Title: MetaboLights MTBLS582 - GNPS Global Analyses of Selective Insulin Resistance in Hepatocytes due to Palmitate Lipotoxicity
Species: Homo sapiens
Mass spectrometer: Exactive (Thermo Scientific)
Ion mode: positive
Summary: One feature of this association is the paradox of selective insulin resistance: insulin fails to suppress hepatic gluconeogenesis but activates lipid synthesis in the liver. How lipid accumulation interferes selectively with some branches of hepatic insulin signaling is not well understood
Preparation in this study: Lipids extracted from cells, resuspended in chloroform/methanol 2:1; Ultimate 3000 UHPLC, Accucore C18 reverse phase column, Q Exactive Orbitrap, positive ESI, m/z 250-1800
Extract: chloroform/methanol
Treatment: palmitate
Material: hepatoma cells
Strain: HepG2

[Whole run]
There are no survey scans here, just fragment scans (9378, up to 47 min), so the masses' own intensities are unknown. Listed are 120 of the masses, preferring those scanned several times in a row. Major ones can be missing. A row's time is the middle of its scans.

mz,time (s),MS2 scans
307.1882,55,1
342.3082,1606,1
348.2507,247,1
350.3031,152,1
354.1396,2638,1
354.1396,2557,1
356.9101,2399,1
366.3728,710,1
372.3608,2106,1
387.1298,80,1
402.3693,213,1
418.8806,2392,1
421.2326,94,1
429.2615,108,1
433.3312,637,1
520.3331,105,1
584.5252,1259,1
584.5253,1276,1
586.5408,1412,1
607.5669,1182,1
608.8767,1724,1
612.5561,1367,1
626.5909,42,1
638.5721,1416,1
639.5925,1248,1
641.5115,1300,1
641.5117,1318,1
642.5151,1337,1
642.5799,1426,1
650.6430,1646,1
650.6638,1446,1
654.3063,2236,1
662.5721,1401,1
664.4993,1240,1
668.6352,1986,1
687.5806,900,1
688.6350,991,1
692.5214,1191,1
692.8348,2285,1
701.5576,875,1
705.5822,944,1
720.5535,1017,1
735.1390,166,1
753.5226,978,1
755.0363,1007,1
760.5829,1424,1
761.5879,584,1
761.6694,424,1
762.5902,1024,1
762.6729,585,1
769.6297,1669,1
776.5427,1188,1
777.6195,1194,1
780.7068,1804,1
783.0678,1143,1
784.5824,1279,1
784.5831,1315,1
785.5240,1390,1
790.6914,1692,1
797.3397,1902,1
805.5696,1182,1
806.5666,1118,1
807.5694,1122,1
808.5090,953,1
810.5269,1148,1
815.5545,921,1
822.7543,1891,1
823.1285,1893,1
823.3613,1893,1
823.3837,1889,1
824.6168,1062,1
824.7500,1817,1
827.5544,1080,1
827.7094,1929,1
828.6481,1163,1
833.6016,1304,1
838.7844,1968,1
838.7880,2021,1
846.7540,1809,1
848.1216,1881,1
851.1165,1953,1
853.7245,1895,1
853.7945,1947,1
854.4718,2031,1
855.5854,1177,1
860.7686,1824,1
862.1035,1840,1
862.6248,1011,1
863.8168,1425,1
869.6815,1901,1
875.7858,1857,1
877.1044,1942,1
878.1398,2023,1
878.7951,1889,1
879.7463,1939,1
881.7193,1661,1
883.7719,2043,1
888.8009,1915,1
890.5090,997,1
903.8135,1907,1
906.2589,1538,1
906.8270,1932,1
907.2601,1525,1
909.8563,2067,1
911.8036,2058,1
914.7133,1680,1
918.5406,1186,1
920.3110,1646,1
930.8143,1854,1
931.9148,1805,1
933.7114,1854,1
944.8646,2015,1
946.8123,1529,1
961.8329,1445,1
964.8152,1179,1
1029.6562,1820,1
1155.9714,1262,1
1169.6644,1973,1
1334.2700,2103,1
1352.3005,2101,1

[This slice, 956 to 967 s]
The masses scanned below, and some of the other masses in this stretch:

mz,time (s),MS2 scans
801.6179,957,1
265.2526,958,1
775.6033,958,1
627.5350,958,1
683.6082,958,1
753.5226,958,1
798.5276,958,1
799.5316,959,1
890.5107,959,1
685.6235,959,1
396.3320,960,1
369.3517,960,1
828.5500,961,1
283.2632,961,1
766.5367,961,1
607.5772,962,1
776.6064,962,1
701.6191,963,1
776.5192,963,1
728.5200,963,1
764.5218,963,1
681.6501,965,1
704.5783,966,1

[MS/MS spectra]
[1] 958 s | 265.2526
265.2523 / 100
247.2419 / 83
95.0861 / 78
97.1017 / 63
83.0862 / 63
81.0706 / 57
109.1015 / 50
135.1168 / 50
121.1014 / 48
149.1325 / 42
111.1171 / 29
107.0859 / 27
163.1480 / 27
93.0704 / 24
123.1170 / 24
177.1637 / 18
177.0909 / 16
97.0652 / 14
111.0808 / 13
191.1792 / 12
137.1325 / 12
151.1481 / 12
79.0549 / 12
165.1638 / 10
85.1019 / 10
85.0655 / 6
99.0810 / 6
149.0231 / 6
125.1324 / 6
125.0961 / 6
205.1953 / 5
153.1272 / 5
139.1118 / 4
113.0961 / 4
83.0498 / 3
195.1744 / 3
Composition C18H33O+; not identified further. Class: Fatty Acyls.
Annotated peaks:
  79.0549 C6H7+
  81.0706 C6H9+
  83.0862 C6H11+
  85.0655 C5H9O+
  85.1019 C6H13+
  93.0704 C7H9+
  95.0861 C7H11+
  97.0652 C6H9O+
  97.1017 C7H13+
  99.0810 C6H11O+
  107.0859 C8H11+
  109.1015 C8H13+
  111.0808 C7H11O+
  111.1171 C8H15+
  113.0961 C7H13O+
  121.1014 C9H13+
  123.1170 C9H15+
  125.0961 C8H13O+
  125.1324 C9H17+
  135.1168 C10H15+
  137.1325 C10H17+
  139.1118 C9H15O+
  149.1325 C11H17+
  151.1481 C11H19+
  153.1272 C10H17O+
  163.1480 C12H19+
  165.1638 C12H21+
  177.1637 C13H21+ (C5H12O lost)
  205.1953 C15H25+ (C3H8O lost)
  265.2523 precursor

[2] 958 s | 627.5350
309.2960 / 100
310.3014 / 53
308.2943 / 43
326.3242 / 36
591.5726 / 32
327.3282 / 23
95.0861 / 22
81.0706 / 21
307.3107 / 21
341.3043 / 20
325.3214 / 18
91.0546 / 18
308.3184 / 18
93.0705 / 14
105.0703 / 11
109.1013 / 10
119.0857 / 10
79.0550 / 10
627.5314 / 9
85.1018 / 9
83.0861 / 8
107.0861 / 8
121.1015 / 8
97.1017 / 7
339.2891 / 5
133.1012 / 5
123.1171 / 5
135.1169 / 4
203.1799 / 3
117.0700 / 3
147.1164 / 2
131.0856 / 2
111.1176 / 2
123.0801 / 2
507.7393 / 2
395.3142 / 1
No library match. No confident formula. Fragments with one fitting formula: 121.1015 C9H13+, 119.0857 C9H11+, 109.1013 C8H13+, 107.0861 C8H11+, 105.0703 C8H9+, 97.1017 C7H13+, 95.0861 C7H11+, 93.0705 C7H9+, 91.0546 C7H7+, 85.1018 C6H13+, 83.0861 C6H11+, 81.0706 C6H9+, 79.0550 C6H7+.

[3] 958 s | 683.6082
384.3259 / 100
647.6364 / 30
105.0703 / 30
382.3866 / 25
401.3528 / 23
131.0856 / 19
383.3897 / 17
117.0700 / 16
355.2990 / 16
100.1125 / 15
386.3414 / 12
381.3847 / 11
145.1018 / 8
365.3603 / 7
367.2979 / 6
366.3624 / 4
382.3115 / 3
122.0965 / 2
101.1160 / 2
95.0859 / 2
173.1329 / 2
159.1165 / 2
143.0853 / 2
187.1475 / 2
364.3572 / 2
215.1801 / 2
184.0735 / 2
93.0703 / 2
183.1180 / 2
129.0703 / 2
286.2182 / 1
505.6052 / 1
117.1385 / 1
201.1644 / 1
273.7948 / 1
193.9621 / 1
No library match. No confident formula. Fragments with one fitting formula: 145.1018 C11H13+, 131.0856 C10H11+, 117.0700 C9H9+, 105.0703 C8H9+, 100.1125 C6H14N+.

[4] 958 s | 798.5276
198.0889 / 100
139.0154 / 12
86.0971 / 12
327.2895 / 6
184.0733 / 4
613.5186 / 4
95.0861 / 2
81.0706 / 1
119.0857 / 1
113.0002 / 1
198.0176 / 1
Tentative composition C43H77NO10P+.
Annotated peaks:
  86.0971 C5H12N+
  139.0154 C3H8O4P+
  184.0733 C5H15NO4P+
  198.0889 C6H17NO4P+

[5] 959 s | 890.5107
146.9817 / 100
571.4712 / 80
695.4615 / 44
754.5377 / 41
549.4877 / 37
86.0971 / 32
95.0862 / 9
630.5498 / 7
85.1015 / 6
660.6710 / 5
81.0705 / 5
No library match. No confident formula. Fragments with one fitting formula: 95.0862 C7H11+, 86.0971 C5H12N+, 85.1015 C6H13+, 81.0705 C6H9+.

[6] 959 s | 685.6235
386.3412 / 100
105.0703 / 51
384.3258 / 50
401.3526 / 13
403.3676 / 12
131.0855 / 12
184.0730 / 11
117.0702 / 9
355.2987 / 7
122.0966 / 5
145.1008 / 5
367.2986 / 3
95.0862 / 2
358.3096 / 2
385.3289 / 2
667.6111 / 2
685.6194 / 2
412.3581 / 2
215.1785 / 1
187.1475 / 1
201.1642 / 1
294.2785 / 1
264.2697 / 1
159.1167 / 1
Tentative composition C44H81N2O3+.

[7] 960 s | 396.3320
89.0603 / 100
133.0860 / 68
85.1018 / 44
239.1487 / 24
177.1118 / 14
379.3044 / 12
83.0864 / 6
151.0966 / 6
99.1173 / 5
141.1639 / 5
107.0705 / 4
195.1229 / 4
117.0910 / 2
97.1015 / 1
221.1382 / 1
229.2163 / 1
Ion C20H46NO6+, likely [M+NH4]+ of C20H42O6; structure open. Class: Organooxygen compounds.
Annotated peaks:
  83.0864 C6H11+
  85.1018 C6H13+
  89.0603 C4H9O2+
  99.1173 C7H15+
  133.0860 C6H13O3+
  141.1639 C10H21+
  151.0966 C6H15O4+
Candidates for C20H42O6 [M+NH4]+, with the chance of each:
  2-[2-[2-[2-(2-decoxyethoxy)ethoxy]ethoxy]ethoxy]ethanol, CCCCCCCCCCOCCOCCOCCOCCOCCO (52%)
  CCCCC(C)CCCCOCCOCCOCCOCCOCCO (6%)
  CCCCCCC(C)CCOCCOCCOCCOCCOCCO (5%)
  CC(C)CCCCCCCOCCOCCOCCOCCOCCO (4%)
  CCCCCC(C)CCCOCCOCCOCCOCCOCCO (4%)
  none of these (29%)

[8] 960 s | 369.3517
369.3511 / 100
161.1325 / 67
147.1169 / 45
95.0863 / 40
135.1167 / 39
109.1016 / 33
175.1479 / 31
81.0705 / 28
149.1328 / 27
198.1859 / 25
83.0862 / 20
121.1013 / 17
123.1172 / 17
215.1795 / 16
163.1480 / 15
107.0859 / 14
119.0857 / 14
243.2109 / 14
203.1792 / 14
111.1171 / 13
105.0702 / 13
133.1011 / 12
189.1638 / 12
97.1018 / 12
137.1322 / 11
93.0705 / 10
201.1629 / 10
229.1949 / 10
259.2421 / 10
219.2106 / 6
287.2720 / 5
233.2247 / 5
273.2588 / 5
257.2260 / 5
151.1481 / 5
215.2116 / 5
Tentatively 5-beta-cholestan-3-beta,6-beta-diol, CC(C)CCCC(C)C1CCC2C3CC(O)C4CC(O)CCC4(C)C3CCC12C or a related isomer (C27H48O2, [M+H-2H2O]+). Class: Steroids and steroid derivatives.
Annotated peaks:
  81.0705 C6H9+
  83.0862 C6H11+
  93.0705 C7H9+
  95.0863 C7H11+
  97.1018 C7H13+
  105.0702 C8H9+
  107.0859 C8H11+
  109.1016 C8H13+
  111.1171 C8H15+
  119.0857 C9H11+
  121.1013 C9H13+
  123.1172 C9H15+
  133.1011 C10H13+
  135.1167 C10H15+
  137.1322 C10H17+
  147.1169 C11H15+
  149.1328 C11H17+
  151.1481 C11H19+
  161.1325 C12H17+
  163.1480 C12H19+
  175.1479 C13H19+
  189.1638 C14H21+
  215.1795 C16H23+
  219.2106 C16H27+
  243.2109 C18H27+
  273.2588 C20H33+ (C7H12 lost)
  369.3511 precursor

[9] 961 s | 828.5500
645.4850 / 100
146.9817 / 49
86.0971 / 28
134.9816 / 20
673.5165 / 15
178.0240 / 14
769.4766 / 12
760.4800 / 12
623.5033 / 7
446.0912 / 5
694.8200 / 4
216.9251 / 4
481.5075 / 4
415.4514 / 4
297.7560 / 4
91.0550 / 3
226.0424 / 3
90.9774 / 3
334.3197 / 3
Probably PC 38:6, C46H80NO8P, as [M+Na]+.
Annotated peaks:
  86.0971 C5H12N+
  134.9816 CH5NaO4P+
  146.9817 C2H5NaO4P+
  178.0240 C3H10NNaO4P+
  645.4850 C34H71NaO7P+
  673.5165 C36H75NaO7P+

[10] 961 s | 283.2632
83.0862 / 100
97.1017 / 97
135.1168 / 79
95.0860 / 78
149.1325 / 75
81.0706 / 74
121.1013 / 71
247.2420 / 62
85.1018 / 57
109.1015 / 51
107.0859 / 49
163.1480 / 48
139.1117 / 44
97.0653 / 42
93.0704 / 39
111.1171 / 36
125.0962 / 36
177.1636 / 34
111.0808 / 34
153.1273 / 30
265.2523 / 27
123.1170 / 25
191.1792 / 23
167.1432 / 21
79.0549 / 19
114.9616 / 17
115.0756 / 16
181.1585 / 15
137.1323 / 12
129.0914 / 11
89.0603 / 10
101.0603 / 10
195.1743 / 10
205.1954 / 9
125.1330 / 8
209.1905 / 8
Composition C18H35O2+; not identified further.
Annotated peaks:
  79.0549 C6H7+
  81.0706 C6H9+
  83.0862 C6H11+
  85.1018 C6H13+
  93.0704 C7H9+
  95.0860 C7H11+
  97.0653 C6H9O+
  97.1017 C7H13+
  101.0603 C5H9O2+
  107.0859 C8H11+
  109.1015 C8H13+
  111.0808 C7H11O+
  111.1171 C8H15+
  115.0756 C6H11O2+
  121.1013 C9H13+
  123.1170 C9H15+
  125.0962 C8H13O+
  125.1330 C9H17+
  129.0914 C7H13O2+
  135.1168 C10H15+
  137.1323 C10H17+
  139.1117 C9H15O+
  149.1325 C11H17+
  153.1273 C10H17O+
  167.1432 C11H19O+
  181.1585 C12H21O+
  195.1743 C13H23O+ (C5H12O lost)
  205.1954 C15H25+
  209.1905 C14H25O+ (C4H10O lost)

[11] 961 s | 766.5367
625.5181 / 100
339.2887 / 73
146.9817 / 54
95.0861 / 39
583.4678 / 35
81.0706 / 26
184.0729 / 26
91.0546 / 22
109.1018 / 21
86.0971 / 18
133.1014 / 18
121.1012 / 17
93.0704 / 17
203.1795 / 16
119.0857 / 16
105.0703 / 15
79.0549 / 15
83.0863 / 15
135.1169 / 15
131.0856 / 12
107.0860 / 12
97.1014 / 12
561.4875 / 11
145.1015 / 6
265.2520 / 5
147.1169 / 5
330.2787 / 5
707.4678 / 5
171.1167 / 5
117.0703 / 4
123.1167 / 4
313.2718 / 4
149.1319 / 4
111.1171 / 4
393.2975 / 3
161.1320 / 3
Composition C43H77NO8P+; not identified further. Class: Glycerophospholipids.
Annotated peaks:
  79.0549 C6H7+
  81.0706 C6H9+
  83.0863 C6H11+
  86.0971 C5H12N+
  91.0546 C7H7+
  93.0704 C7H9+
  95.0861 C7H11+
  97.1014 C7H13+
  105.0703 C8H9+
  107.0860 C8H11+
  109.1018 C8H13+
  117.0703 C9H9+
  119.0857 C9H11+
  121.1012 C9H13+
  123.1167 C9H15+
  131.0856 C10H11+
  133.1014 C10H13+
  135.1169 C10H15+
  145.1015 C11H13+
  147.1169 C11H15+
  171.1167 C13H15+
  203.1795 C15H23+
  707.4678 C40H68O8P+ (C3H9N lost)

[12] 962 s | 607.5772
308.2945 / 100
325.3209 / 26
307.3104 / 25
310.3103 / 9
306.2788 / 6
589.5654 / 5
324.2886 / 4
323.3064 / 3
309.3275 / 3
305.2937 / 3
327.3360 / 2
Tentative composition C38H75N2O3+. Another ion of the same compound would help confirm this.

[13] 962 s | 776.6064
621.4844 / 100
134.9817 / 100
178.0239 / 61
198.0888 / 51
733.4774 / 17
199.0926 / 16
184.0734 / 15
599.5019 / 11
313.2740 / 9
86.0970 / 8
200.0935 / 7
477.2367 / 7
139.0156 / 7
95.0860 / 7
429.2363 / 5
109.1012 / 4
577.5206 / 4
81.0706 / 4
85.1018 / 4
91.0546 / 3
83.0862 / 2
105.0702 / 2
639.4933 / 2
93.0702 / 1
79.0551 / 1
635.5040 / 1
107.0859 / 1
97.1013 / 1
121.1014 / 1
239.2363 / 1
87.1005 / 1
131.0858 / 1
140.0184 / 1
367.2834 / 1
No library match. No confident formula. Fragments with one fitting formula: 95.0860 C7H11+, 86.0970 C5H12N+.

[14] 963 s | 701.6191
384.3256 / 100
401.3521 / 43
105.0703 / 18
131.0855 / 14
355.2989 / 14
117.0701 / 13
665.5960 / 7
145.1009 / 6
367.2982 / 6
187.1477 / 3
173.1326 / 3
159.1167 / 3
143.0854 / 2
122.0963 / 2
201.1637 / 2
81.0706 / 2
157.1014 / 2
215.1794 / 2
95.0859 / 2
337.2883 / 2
Tentative composition C44H81N2O4+. Class: Fatty Acyls.
Annotated peaks:
  105.0703 C8H9+
  117.0701 C9H9+
  131.0855 C10H11+
  145.1009 C11H13+
  367.2982 C21H39N2O3+
Candidates for C44H80N2O4 [M+H]+, with the chance of each:
  CCCCCCC(O)CCCCCCCCCCC(=O)NCc1cccc(CNC(=O)CCCCCCCCCCC(O)CCCCCC)c1 (42%)
  none of these (58%)

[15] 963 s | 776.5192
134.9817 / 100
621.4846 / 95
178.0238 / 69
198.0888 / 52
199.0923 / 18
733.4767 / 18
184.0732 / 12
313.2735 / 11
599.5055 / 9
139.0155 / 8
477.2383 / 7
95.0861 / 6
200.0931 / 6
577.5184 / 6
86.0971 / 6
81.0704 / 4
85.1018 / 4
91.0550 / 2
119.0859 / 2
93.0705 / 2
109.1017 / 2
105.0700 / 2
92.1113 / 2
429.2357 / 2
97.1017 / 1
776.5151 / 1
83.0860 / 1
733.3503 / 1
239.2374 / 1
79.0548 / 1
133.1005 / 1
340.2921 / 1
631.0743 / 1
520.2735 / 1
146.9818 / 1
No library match. No confident formula. Fragments with one fitting formula: 95.0861 C7H11+, 86.0971 C5H12N+.

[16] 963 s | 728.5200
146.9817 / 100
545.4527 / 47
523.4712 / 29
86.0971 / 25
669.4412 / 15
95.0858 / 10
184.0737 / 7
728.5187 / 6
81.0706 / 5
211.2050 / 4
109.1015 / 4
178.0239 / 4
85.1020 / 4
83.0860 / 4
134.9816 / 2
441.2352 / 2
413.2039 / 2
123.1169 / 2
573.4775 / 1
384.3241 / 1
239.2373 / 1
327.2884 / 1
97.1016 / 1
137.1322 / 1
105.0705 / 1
Ion C38H76NNaO8P+, likely [M+Na]+ of C38H76NO8P; structure open. Class: Glycerophospholipids.
Annotated peaks:
  81.0706 C6H9+
  86.0971 C5H12N+
  95.0858 C7H11+
  109.1015 C8H13+
  146.9817 C2H5NaO4P+
  178.0239 C3H10NNaO4P+
  523.4712 C31H64NaO4+
  728.5187 precursor

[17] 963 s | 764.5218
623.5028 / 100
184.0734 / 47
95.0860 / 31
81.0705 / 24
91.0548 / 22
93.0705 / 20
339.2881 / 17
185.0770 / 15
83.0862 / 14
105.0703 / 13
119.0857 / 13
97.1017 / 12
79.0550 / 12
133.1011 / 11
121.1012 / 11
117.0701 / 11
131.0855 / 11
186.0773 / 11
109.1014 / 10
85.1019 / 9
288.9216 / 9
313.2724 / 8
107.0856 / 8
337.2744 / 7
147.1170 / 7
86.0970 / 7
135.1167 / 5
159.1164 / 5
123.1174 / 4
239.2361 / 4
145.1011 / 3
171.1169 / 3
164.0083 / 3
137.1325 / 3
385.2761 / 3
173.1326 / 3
Composition C43H75NO8P+; not identified further. Class: Glycerophospholipids.
Annotated peaks:
  79.0550 C6H7+
  81.0705 C6H9+
  83.0862 C6H11+
  85.1019 C6H13+
  86.0970 C5H12N+
  91.0548 C7H7+
  93.0705 C7H9+
  95.0860 C7H11+
  97.1017 C7H13+
  105.0703 C8H9+
  107.0856 C8H11+
  109.1014 C8H13+
  117.0701 C9H9+
  119.0857 C9H11+
  121.1012 C9H13+
  123.1174 C9H15+
  131.0855 C10H11+
  133.1011 C10H13+
  135.1167 C10H15+
  147.1170 C11H15+
  184.0734 C5H15NO4P+
  337.2744 C21H37O3+

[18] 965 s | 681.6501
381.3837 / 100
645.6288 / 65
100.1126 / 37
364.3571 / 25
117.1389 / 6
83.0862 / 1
Composition C42H85N2O4+; not identified further.

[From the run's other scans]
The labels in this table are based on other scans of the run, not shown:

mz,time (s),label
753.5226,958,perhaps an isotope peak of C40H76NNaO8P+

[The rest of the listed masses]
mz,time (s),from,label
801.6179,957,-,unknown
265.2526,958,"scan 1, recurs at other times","C18H33O+ (perhaps background, or a peak's tail)"
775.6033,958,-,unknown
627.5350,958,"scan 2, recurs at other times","unknown (perhaps background, or a peak's tail)"
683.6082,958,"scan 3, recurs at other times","unknown (perhaps background, or a peak's tail)"
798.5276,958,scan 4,tentatively C43H77NO10P+
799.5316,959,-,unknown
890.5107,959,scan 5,unknown
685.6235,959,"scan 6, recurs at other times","tentatively C44H81N2O3+ (perhaps background, or a peak's tail)"
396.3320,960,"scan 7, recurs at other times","probably C20H42O6 [M+NH4]+ (perhaps background, or a peak's tail)"
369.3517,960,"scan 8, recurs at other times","tentatively 5-beta-cholestan-3-beta,6-beta-diol or an isomer, C27H48O2 [M+H-2H2O]+ (perhaps background, or a peak's tail)"
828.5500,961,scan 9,"likely PC 38:6, C46H80NO8P [M+Na]+"
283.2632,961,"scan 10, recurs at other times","C18H35O2+ (perhaps background, or a peak's tail)"
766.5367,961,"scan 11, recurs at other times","C43H77NO8P+ (perhaps background, or a peak's tail)"
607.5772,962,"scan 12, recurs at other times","tentatively C38H75N2O3+ (perhaps background, or a peak's tail)"
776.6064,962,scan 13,unknown
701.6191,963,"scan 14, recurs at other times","tentatively C44H81N2O4+ (perhaps background, or a peak's tail)"
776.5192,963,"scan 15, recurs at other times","unknown (perhaps background, or a peak's tail)"
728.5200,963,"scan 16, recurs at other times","probably C38H76NO8P [M+Na]+ (perhaps background, or a peak's tail)"
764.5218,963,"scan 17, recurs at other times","C43H75NO8P+ (perhaps background, or a peak's tail)"
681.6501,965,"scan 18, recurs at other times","probably C42H85N2O4+ (perhaps background, or a peak's tail)"
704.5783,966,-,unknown